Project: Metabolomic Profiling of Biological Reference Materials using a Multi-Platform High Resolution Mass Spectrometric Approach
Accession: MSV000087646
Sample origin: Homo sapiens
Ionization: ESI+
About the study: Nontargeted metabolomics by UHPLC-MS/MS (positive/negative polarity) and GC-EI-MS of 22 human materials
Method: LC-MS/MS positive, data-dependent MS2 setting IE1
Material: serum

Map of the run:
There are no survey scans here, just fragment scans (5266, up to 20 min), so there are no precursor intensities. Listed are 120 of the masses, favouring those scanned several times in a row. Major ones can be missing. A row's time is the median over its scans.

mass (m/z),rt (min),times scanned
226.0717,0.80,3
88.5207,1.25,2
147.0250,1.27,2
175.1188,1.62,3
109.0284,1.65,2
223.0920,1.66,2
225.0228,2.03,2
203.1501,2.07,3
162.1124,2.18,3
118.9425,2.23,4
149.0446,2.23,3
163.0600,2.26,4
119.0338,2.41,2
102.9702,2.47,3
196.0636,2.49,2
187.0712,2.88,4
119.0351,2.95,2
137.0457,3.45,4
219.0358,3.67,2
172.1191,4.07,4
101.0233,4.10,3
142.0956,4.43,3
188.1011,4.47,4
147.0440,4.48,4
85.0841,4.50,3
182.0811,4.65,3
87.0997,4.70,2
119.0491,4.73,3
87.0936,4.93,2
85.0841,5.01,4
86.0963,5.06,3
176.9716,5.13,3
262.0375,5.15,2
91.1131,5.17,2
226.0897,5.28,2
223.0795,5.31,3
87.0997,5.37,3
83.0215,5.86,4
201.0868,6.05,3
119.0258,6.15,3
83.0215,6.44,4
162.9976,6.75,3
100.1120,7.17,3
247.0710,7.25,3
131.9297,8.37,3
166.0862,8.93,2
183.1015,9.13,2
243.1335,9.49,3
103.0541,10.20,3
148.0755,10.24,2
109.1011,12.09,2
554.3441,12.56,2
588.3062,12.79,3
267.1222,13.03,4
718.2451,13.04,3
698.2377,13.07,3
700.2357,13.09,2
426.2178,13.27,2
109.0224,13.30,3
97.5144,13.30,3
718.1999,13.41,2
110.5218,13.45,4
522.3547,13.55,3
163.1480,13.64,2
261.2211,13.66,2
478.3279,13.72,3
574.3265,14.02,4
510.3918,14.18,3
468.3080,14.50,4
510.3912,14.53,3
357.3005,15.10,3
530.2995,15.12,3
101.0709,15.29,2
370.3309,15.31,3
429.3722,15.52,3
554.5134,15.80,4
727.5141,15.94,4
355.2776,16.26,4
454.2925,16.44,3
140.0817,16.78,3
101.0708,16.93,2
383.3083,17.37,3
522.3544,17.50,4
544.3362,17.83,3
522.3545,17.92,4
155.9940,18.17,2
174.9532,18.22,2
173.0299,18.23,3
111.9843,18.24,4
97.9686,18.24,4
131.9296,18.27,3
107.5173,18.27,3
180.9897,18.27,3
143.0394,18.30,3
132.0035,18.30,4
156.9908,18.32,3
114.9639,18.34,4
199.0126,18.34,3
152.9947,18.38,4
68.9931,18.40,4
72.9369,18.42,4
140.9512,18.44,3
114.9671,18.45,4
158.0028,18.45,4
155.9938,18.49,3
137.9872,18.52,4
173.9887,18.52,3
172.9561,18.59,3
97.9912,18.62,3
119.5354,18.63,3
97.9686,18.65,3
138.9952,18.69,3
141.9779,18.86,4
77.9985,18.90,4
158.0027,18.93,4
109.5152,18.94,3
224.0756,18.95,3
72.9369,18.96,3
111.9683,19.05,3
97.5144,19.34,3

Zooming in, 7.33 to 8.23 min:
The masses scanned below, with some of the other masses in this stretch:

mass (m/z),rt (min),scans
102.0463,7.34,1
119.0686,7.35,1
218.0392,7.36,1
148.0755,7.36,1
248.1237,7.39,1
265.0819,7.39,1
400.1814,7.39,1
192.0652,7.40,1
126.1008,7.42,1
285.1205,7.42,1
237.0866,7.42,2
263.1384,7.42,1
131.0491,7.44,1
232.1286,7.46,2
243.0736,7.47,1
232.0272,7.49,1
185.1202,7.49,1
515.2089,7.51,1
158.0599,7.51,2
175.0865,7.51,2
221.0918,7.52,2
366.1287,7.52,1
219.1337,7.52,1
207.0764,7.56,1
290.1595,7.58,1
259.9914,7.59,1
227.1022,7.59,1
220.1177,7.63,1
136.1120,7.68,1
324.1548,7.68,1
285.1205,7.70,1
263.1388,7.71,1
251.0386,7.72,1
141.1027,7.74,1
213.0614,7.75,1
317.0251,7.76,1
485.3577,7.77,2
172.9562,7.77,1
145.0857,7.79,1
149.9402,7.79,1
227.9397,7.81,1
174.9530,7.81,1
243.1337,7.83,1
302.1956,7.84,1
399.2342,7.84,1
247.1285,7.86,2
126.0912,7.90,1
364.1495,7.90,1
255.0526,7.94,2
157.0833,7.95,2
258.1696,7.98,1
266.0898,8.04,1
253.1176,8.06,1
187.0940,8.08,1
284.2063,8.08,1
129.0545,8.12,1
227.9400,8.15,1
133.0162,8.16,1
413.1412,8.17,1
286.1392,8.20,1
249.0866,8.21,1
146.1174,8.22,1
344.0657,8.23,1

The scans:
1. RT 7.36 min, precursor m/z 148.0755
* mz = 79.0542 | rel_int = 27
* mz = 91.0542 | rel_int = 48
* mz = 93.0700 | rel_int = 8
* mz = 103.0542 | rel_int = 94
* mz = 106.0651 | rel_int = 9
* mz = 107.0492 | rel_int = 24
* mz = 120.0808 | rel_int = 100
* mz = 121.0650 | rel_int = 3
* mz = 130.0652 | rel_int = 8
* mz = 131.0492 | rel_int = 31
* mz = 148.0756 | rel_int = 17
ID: The ion is C9H10NO+.
Assigned peaks:
148.0756 C9H10NO+ precursor
131.0492 C9H7O+ (NH3 lost)
130.0652 C9H8N+ (H2O lost)
120.0808 C8H10N+ (CO lost)
107.0492 C7H7O+ (C2H3N lost)
106.0651 C7H8N+ (C2H2O lost)
103.0542 C8H7+ (CH3NO lost)
93.0700 C7H9+ (C2HNO lost)
91.0542 C7H7+ (C2H3NO lost)
79.0542 C6H7+ (C3H3NO lost)

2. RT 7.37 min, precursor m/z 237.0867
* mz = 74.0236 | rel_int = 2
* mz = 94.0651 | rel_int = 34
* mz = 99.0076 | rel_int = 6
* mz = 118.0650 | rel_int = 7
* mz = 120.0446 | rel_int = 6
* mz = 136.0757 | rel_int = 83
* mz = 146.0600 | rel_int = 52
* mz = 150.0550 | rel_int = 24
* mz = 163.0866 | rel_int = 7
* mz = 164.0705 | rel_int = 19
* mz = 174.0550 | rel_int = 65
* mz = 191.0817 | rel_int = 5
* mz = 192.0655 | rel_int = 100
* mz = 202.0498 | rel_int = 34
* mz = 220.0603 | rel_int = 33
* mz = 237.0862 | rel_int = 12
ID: [M+H]+ of Formylkynurenine (C11H12N2O4); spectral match. NC(CC(=O)c1ccccc1NC=O)C(=O)O.
Assigned peaks:
237.0862 C11H13N2O4+ precursor
220.0603 C11H10NO4+ (NH3 lost)
202.0498 C11H8NO3+ (H2O + NH3 lost)
192.0655 C10H10NO3+ (CH3NO lost)
191.0817 C10H11N2O2+ (CH2O2 lost)
174.0550 C10H8NO2+ (CH5NO2 lost)
164.0705 C9H10NO2+ (C2H3NO2 lost)
163.0866 C9H11N2O+ (C2H2O3 lost)
150.0550 C8H8NO2+ (C3H5NO2 lost)
146.0600 C9H8NO+ (C2H5NO3 lost)
136.0757 C8H10NO+
120.0446 C7H6NO+
118.0650 C8H8N+
99.0076 C4H3O3+
94.0651 C6H8N+
74.0236 C2H4NO2+

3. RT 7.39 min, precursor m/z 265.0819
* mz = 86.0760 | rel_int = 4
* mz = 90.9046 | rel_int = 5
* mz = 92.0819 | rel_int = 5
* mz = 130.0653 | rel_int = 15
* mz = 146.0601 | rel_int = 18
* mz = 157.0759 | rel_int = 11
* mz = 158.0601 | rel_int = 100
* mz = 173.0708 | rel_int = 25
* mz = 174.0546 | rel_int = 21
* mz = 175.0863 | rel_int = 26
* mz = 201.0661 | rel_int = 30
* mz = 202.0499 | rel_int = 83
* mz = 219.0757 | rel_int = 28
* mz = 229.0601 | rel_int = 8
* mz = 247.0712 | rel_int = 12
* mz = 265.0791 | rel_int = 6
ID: C12H13N2O5+; most likely C12H12N2O5 as [M+H]+. No structure assigned.
Ranked candidates for C12H12N2O5 [M+H]+:
NC(CC1(C(=O)O)C(=O)Nc2ccccc21)C(=O)O (in silico), p=15%
none of these, p=85%
Assigned peaks:
265.0791 C12H13N2O5+ precursor
247.0712 C12H11N2O4+ (H2O lost)
229.0601 C12H9N2O3+ (2 H2O lost)
219.0757 C11H11N2O3+ (CH2O2 lost)
202.0499 C11H8NO3+ (CH5NO2 lost)
201.0661 C11H9N2O2+ (CH2O2 + H2O lost)
175.0863 C10H11N2O+ (C2H2O4 lost)
174.0546 C10H8NO2+ (C2H5NO3 lost)
173.0708 C10H9N2O+ (C2H4O4 lost)
158.0601 C10H8NO+
157.0759 C10H9N2+
146.0601 C9H8NO+
130.0653 C9H8N+

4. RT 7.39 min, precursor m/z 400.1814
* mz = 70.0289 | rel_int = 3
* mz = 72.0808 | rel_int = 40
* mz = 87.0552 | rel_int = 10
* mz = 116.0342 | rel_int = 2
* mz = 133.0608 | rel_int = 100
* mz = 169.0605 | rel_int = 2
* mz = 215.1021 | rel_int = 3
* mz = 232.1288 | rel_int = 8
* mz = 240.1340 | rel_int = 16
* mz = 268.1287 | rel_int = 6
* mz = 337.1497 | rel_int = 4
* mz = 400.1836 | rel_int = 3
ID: C16H26N5O7+; most likely C16H25N5O7 as [M+H]+. No structure assigned.
Assigned peaks:
400.1836 C16H26N5O7+ precursor
268.1287 C12H18N3O4+
240.1340 C11H18N3O3+
232.1288 C9H18N3O4+
133.0608 C4H9N2O3+
87.0552 C3H7N2O+
72.0808 C4H10N+

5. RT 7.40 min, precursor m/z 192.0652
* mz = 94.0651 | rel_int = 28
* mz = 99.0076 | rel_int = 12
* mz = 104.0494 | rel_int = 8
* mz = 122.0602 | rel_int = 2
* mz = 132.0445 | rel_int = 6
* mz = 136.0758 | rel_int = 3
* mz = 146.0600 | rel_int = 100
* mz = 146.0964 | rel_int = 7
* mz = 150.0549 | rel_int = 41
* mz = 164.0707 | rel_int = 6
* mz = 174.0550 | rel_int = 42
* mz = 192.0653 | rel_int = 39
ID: The ion is C10H10NO3+.
Assigned peaks:
192.0653 C10H10NO3+ precursor
174.0550 C10H8NO2+ (H2O lost)
164.0707 C9H10NO2+ (CO lost)
150.0549 C8H8NO2+ (C2H2O lost)
146.0600 C9H8NO+ (CH2O2 lost)
132.0445 C8H6NO+ (C2H4O2 lost)
104.0494 C7H6N+ (C3H4O3 lost)
99.0076 C4H3O3+ (C6H7N lost)
94.0651 C6H8N+ (C4H2O3 lost)

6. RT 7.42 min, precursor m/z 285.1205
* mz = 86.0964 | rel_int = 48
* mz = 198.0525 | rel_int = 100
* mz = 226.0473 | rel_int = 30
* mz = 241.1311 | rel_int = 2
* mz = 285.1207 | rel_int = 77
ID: The ion is C14H18N2NaO3+. This ion alone may not settle the call.
Assigned peaks:
285.1207 C14H18N2NaO3+ precursor
226.0473 C11H9NNaO3+ (C3H9N lost)
198.0525 C10H9NNaO2+ (C4H9NO lost)
86.0964 C5H12N+

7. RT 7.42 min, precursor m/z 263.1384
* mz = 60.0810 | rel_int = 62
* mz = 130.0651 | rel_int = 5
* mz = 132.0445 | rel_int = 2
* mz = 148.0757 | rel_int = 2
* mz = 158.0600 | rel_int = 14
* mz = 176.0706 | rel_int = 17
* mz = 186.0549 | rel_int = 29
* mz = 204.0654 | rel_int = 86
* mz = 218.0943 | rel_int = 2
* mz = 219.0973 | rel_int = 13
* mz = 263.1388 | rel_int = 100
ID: The ion is C14H19N2O3+.
Assigned peaks:
263.1388 C14H19N2O3+ precursor
204.0654 C11H10NO3+ (C3H9N lost)
186.0549 C11H8NO2+
176.0706 C10H10NO2+ (C4H9NO lost)
158.0600 C10H8NO+
130.0651 C9H8N+
60.0810 C3H10N+

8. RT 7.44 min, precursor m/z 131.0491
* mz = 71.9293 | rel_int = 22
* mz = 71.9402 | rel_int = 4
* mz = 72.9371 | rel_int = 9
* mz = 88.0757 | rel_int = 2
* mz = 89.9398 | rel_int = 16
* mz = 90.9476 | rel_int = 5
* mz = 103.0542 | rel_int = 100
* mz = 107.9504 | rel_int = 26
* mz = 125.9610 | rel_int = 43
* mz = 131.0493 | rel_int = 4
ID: Level 2: Cinnamic acid | C9H8O2 | [M+H-H2O]+ | O=C(O)C=Cc1ccccc1.
Assigned peaks:
131.0493 C9H7O+ precursor
103.0542 C8H7+ (CO lost)

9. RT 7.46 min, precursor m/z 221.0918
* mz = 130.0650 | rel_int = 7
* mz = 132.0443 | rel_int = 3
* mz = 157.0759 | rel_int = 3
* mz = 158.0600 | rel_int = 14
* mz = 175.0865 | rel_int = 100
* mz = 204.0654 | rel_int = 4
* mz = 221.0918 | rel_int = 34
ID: C11H13N2O3+; most likely C11H12N2O3 as [M+H]+. No structure assigned. Class: Indoles and derivatives.
Ranked candidates for C11H12N2O3 [M+H]+:
Oxindolylalanine, NC(CC1C(=O)Nc2ccccc21)C(=O)O, p=59%
O=C(O)C1CC2c3ccccc3NOC2N1, p=4%
2-(3-amino-2-oxo-3,4-dihydro-1H-quinolin-4-yl)acetic acid, NC1C(=O)Nc2ccccc2C1CC(=O)O, p=4%
O=C(O)C1CC2(O)c3ccccc3NC2N1, p=3%
none of these, p=30%
Assigned peaks:
221.0918 C11H13N2O3+ precursor
175.0865 C10H11N2O+ (CH2O2 lost)
158.0600 C10H8NO+ (CH5NO2 lost)
130.0650 C9H8N+ (C2H5NO3 lost)

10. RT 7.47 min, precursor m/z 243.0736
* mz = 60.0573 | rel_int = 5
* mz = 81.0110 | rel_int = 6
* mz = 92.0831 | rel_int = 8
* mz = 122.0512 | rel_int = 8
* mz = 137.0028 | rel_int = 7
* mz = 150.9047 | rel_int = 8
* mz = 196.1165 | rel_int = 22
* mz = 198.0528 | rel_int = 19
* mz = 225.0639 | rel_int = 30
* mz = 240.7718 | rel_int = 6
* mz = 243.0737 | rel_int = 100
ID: The ion is C11H12N2NaO3+. This ion alone may not settle the call.

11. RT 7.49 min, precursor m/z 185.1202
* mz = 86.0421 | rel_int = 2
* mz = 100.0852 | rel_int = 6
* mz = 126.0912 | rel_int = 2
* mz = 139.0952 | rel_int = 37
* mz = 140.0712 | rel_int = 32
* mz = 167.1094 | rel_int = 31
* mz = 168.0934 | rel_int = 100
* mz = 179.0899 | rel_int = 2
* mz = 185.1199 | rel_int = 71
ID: Neutral losses: NH3 to 168.0934, H2O to 167.1094.

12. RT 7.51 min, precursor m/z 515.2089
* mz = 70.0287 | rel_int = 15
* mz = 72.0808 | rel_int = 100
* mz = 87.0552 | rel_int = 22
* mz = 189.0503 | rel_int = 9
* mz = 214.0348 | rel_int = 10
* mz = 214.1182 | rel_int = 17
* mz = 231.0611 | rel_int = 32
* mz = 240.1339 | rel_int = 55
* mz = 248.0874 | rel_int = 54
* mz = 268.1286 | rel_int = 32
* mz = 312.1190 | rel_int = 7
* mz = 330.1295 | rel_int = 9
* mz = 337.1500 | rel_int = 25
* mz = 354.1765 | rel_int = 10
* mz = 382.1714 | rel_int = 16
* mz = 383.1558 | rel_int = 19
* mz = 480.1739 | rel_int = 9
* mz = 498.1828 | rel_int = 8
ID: C20H31N6O10+; most likely C20H30N6O10 as [M+H]+. No structure assigned.
Ranked candidates for C20H30N6O10 [M+H]+:
CC(C)C(NC(=O)CNC(=O)C1CCC(=O)N1)C(=O)NC(CC(N)=O)C(=O)NC(CC(=O)O)C(=O)O (in silico), p=17%
none of these, p=83%
Assigned peaks:
498.1828 C20H28N5O10+ (NH3 lost)
480.1739 C20H26N5O9+ (H2O + NH3 lost)
383.1558 C16H23N4O7+
330.1295 C13H20N3O7+
312.1190 C13H18N3O6+
268.1286 C12H18N3O4+
248.0874 C8H14N3O6+
240.1339 C11H18N3O3+
231.0611 C8H11N2O6+
214.1182 C9H16N3O3+
214.0348 C8H8NO6+
189.0503 C6H9N2O5+
87.0552 C3H7N2O+
72.0808 C4H10N+
70.0287 C3H4NO+

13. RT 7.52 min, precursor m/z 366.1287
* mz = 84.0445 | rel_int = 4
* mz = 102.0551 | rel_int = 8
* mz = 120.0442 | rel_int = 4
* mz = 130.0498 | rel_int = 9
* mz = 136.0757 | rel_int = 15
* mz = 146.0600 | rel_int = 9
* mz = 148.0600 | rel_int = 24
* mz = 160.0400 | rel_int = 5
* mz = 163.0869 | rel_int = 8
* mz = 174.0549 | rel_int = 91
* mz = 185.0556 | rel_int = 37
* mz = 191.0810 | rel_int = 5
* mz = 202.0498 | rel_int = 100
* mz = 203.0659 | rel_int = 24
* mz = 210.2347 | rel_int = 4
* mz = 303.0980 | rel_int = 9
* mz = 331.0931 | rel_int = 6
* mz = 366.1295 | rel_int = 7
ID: Ion formula probably C16H20N3O7+.
Assigned peaks:
366.1295 C16H20N3O7+ precursor
331.0931 C16H15N2O6+ (H2O + NH3 lost)
303.0980 C15H15N2O5+ (CH5NO2 lost)
203.0659 C7H11N2O5+
202.0498 C11H8NO3+
191.0810 C10H11N2O2+
185.0556 C7H9N2O4+
174.0549 C10H8NO2+
163.0869 C9H11N2O+
160.0400 C9H6NO2+
148.0600 C5H10NO4+
146.0600 C9H8NO+
136.0757 C8H10NO+
130.0498 C5H8NO3+
102.0551 C4H8NO2+

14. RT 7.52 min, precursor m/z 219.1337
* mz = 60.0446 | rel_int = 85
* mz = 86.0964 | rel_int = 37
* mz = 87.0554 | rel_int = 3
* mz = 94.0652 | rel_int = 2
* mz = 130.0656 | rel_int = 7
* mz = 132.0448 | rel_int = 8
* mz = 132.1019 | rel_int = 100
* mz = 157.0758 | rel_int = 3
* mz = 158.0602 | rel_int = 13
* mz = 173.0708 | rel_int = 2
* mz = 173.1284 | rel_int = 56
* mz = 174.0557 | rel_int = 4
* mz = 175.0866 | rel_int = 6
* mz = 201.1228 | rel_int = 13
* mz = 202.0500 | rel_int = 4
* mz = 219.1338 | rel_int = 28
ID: [M+H]+, C9H18N2O4, C(O)C(N)C(=O)NC(CC(C)C)C(=O)O, Serylleucine [level 2] Stereochemistry is not determined.
Assigned peaks:
219.1338 C9H19N2O4+ precursor
201.1228 C9H17N2O3+ (H2O lost)
173.1284 C8H17N2O2+ (CH2O2 lost)
132.1019 C6H14NO2+ (C3H5NO2 lost)
87.0554 C3H7N2O+
86.0964 C5H12N+
60.0446 C2H6NO+

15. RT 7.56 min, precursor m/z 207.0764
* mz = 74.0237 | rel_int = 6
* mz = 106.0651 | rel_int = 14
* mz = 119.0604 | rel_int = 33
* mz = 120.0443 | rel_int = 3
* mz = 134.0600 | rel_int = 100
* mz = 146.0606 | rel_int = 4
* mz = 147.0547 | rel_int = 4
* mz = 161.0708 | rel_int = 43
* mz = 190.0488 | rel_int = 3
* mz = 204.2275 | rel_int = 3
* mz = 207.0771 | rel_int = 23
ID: C10H11N2O3+; most likely C10H10N2O3 as [M+H]+. No structure assigned.
Ranked candidates for C10H10N2O3 [M+H]+:
2-amino-3-(2,1-benzoxazol-3-yl)propanoic acid, NC(Cc1onc2ccccc12)C(=O)O, p=50%
none of these, p=50%
Assigned peaks:
207.0771 C10H11N2O3+ precursor
161.0708 C9H9N2O+ (CH2O2 lost)
146.0606 C9H8NO+ (CH3NO2 lost)
134.0600 C8H8NO+ (C2H3NO2 lost)
119.0604 C7H7N2+ (C3H4O3 lost)
106.0651 C7H8N+
74.0237 C2H4NO2+

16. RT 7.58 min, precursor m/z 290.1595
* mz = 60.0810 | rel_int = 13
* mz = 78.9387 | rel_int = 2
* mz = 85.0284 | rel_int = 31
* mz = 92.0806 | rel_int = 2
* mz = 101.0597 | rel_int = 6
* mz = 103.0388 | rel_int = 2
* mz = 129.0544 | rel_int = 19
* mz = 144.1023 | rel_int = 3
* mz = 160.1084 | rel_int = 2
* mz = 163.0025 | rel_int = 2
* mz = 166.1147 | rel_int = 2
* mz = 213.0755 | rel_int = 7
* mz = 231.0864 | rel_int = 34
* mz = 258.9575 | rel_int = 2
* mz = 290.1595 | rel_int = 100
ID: CAR 6:1;O2, C13H23NO6, [M+H]+; acylcarnitine by its class-specific fragments.
Assigned peaks:
290.1595 C13H24NO6+ precursor
231.0864 C10H15O6+ (C3H9N lost)
213.0755 C10H13O5+
144.1023 C7H14NO2+
129.0544 C6H9O3+
103.0388 C4H7O3+
101.0597 C5H9O2+
85.0284 C4H5O2+
60.0810 C3H10N+

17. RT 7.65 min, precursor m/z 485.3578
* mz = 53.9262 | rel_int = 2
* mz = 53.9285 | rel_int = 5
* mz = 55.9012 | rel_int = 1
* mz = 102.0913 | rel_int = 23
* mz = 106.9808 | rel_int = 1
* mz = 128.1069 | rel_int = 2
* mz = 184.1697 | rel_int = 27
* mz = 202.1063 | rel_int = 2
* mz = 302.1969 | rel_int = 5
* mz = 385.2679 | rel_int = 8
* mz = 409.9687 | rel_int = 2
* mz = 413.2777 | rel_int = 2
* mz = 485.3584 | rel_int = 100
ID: C26H49N2O6+; most likely C26H48N2O6 as [M+H]+. No structure assigned. Class: Piperidines.
Ranked candidates for C26H48N2O6 [M+H]+:
CC1(C)CC(OC(=O)CCC(=O)OC2CC(C)(C)N(CCO)C(C)(C)C2)CC(C)(C)N1CCO, p=49%
CCON1C(C)(C)CC(OC(=O)CCC(=O)OC2CC(C)(C)N(OCC)C(C)(C)C2)CC1(C)C, p=5%
none of these, p=46%
Assigned peaks:
485.3584 C26H49N2O6+ precursor
302.1969 C15H28NO5+
202.1063 C9H16NO4+
184.1697 C11H22NO+
128.1069 C7H14NO+
102.0913 C5H12NO+

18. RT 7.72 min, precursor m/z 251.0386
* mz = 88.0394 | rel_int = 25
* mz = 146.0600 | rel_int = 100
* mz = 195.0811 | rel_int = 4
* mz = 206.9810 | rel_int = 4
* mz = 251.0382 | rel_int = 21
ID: Ion formula probably C7H8N4NaO5+. This ion alone may not settle the call. Some main peaks are unassigned, so the spectrum may be mixed.

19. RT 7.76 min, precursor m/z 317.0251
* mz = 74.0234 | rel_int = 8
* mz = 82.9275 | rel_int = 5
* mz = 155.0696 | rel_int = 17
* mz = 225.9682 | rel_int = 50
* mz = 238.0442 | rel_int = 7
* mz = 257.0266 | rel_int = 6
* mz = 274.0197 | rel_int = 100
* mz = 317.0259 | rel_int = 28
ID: Neutral losses: HNCO to 274.0197. By mass alone: 74.0234 C2H4NO2+. Ranked ion formulas (unconfirmed): C11H13N2O5S2+, score 0.31.

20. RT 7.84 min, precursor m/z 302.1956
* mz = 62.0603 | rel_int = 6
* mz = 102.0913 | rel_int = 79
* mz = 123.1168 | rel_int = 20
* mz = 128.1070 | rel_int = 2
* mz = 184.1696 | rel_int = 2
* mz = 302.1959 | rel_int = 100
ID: The ion is C15H28NO5+.
Assigned peaks:
302.1959 C15H28NO5+ precursor
123.1168 C9H15+
102.0913 C5H12NO+
62.0603 C2H8NO+

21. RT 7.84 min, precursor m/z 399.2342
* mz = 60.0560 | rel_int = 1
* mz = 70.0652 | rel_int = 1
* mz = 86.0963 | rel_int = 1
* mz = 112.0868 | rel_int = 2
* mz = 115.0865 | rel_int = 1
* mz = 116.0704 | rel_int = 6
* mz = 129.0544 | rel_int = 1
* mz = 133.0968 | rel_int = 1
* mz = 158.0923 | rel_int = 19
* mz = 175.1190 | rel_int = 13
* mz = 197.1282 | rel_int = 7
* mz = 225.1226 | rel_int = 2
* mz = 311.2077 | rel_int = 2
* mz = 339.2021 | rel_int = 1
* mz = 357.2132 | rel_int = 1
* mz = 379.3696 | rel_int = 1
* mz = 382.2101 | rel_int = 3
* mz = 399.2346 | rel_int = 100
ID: C17H31N6O5+; most likely C17H30N6O5 as [M+H]+. No structure assigned.
Ranked candidates for C17H30N6O5 [M+H]+:
CC(C)CC(NC(=O)C1CCC(=O)N1)C(=O)NC(CCCN=C(N)N)C(=O)O, p=45%
Pyroglutamylisoleucylarginine, CCC(C)C(NC(=O)C1CCC(=O)N1)C(=O)NC(CCCN=C(N)N)C(=O)O, p=12%
none of these, p=43%
Assigned peaks:
399.2346 C17H31N6O5+ precursor
357.2132 C16H29N4O5+ (CH2N2 lost)
339.2021 C16H27N4O4+ (CH4N2O lost)
311.2077 C15H27N4O3+ (C2H4N2O2 lost)
225.1226 C11H17N2O3+
197.1282 C10H17N2O2+
175.1190 C6H15N4O2+
158.0923 C6H12N3O2+
133.0968 C5H13N2O2+
129.0544 C6H9O3+
116.0704 C5H10NO2+
115.0865 C5H11N2O+
112.0868 C5H10N3+
86.0963 C5H12N+
70.0652 C4H8N+

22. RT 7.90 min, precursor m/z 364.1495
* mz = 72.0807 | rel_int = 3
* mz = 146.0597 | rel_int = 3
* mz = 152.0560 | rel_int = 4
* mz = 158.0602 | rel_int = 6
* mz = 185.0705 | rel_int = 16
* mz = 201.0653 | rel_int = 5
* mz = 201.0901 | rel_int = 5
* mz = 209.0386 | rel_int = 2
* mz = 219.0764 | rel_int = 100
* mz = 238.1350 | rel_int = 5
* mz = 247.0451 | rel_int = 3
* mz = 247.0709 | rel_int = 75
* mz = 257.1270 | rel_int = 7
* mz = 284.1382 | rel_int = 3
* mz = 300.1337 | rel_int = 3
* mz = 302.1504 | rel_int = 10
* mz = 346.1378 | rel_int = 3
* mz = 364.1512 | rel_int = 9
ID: C17H22N3O6+; most likely C17H21N3O6 as [M+H]+. No structure assigned.
Ranked candidates for C17H21N3O6 [M+H]+:
COC(=O)CCCNC(=O)Cn1cnc2cc(OC)c(OC)cc2c1=O, p=10%
COc1cc2ncn(CC(=O)NC(C(=O)O)C(C)C)c(=O)c2cc1OC, p=10%
none of these, p=80%
Assigned peaks:
364.1512 C17H22N3O6+ precursor
302.1504 C16H20N3O3+ (CH2O3 lost)
247.0709 C12H11N2O4+
219.0764 C11H11N2O3+
201.0901 C13H13O2+
201.0653 C11H9N2O2+
185.0705 C11H9N2O+
158.0602 C10H8NO+
152.0560 C4H10NO5+

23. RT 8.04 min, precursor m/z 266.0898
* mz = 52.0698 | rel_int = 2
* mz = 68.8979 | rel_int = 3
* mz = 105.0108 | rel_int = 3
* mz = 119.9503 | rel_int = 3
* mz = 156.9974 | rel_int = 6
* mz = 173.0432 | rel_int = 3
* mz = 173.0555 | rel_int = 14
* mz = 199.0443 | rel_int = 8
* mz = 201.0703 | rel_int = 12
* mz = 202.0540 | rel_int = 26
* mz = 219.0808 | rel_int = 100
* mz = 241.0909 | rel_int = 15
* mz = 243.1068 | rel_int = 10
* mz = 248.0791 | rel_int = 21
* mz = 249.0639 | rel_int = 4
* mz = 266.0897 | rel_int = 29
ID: Neutral losses: H2O to 248.0791. By mass alone: 173.0555 C6H9N2O4+.

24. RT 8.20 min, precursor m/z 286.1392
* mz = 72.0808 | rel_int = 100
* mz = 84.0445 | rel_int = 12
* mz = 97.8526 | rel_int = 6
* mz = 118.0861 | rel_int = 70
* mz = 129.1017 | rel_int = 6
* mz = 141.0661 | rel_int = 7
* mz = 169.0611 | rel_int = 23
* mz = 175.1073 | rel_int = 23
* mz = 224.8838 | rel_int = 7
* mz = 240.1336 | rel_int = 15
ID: C12H20N3O5+; most likely C12H19N3O5 as [M+H]+. No structure assigned.
Ranked candidates:
CC(C)C(NC(=O)CNC(=O)C1CCC(=O)N1)C(=O)O as [M+H]+ (in silico), p=19%
Glu-Gly-Val, CC(C)C(NC(=O)CNC(=O)C(N)CCC(=O)O)C(=O)O as [M+H-H2O]+, p=5%
none of these, p=76%
Assigned peaks:
240.1336 C11H18N3O3+ (CH2O2 lost)
175.1073 C7H15N2O3+
169.0611 C7H9N2O3+
141.0661 C6H9N2O2+
129.1017 C6H13N2O+
118.0861 C5H12NO2+
84.0445 C4H6NO+
72.0808 C4H10N+

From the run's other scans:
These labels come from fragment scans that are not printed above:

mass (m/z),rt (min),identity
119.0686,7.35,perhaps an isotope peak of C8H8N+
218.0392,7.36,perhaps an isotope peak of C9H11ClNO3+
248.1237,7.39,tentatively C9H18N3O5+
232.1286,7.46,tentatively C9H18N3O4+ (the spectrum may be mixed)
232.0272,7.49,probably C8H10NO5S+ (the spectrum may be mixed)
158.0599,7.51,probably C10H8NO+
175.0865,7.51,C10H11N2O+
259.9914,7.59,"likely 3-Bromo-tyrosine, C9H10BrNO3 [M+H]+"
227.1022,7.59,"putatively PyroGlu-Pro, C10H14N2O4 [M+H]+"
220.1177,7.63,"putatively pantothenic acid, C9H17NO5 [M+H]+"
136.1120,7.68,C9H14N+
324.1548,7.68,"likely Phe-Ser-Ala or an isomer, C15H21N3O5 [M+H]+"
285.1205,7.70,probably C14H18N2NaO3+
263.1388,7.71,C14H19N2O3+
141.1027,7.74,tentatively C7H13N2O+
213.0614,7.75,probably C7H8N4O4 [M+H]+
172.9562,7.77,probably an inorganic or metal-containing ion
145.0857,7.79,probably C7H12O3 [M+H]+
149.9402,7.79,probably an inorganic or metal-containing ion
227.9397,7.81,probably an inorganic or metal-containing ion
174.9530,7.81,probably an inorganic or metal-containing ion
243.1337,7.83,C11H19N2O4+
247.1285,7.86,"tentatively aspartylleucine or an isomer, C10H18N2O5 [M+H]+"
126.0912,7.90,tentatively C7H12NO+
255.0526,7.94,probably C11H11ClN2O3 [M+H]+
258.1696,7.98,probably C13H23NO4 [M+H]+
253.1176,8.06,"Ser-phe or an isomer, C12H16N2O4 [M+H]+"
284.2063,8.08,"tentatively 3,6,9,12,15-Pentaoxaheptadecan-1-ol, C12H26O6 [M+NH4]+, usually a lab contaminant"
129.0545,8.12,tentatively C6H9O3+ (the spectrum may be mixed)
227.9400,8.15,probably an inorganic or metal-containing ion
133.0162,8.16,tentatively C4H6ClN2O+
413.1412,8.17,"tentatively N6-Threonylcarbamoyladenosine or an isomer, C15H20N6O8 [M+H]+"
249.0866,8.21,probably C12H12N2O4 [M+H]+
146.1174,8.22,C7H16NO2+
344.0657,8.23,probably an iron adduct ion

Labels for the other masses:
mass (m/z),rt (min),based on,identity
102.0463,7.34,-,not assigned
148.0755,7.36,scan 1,C9H10NO+
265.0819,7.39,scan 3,probably C12H12N2O5 [M+H]+
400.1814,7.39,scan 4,probably C16H25N5O7 [M+H]+
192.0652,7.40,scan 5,C10H10NO3+
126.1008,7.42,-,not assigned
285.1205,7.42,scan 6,probably C14H18N2NaO3+
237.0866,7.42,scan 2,"putatively Formylkynurenine, C11H12N2O4 [M+H]+"
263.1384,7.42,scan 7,C14H19N2O3+
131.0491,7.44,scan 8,"putatively Cinnamic acid, C9H8O2 [M+H-H2O]+"
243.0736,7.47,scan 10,probably C11H12N2NaO3+
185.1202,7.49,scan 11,not assigned
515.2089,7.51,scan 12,probably C20H30N6O10 [M+H]+
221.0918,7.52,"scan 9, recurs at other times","probably C11H12N2O3 [M+H]+ (perhaps background, or a peak's tail)"
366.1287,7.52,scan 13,tentatively C16H20N3O7+
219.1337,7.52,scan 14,"putatively Serylleucine or an isomer, C9H18N2O4 [M+H]+"
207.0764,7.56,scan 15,probably C10H10N2O3 [M+H]+
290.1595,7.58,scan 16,"CAR 6:1;O2, C13H23NO6 [M+H]+"
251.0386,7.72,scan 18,tentatively C7H8N4NaO5+ (the spectrum may be mixed)
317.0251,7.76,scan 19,not assigned
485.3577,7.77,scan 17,probably C26H48N2O6 [M+H]+
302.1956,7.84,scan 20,C15H28NO5+
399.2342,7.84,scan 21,probably C17H30N6O5 [M+H]+
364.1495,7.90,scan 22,probably C17H21N3O6 [M+H]+
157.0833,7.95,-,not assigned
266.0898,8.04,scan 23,not assigned
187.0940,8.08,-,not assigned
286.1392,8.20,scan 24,probably C12H19N3O5 [M+H]+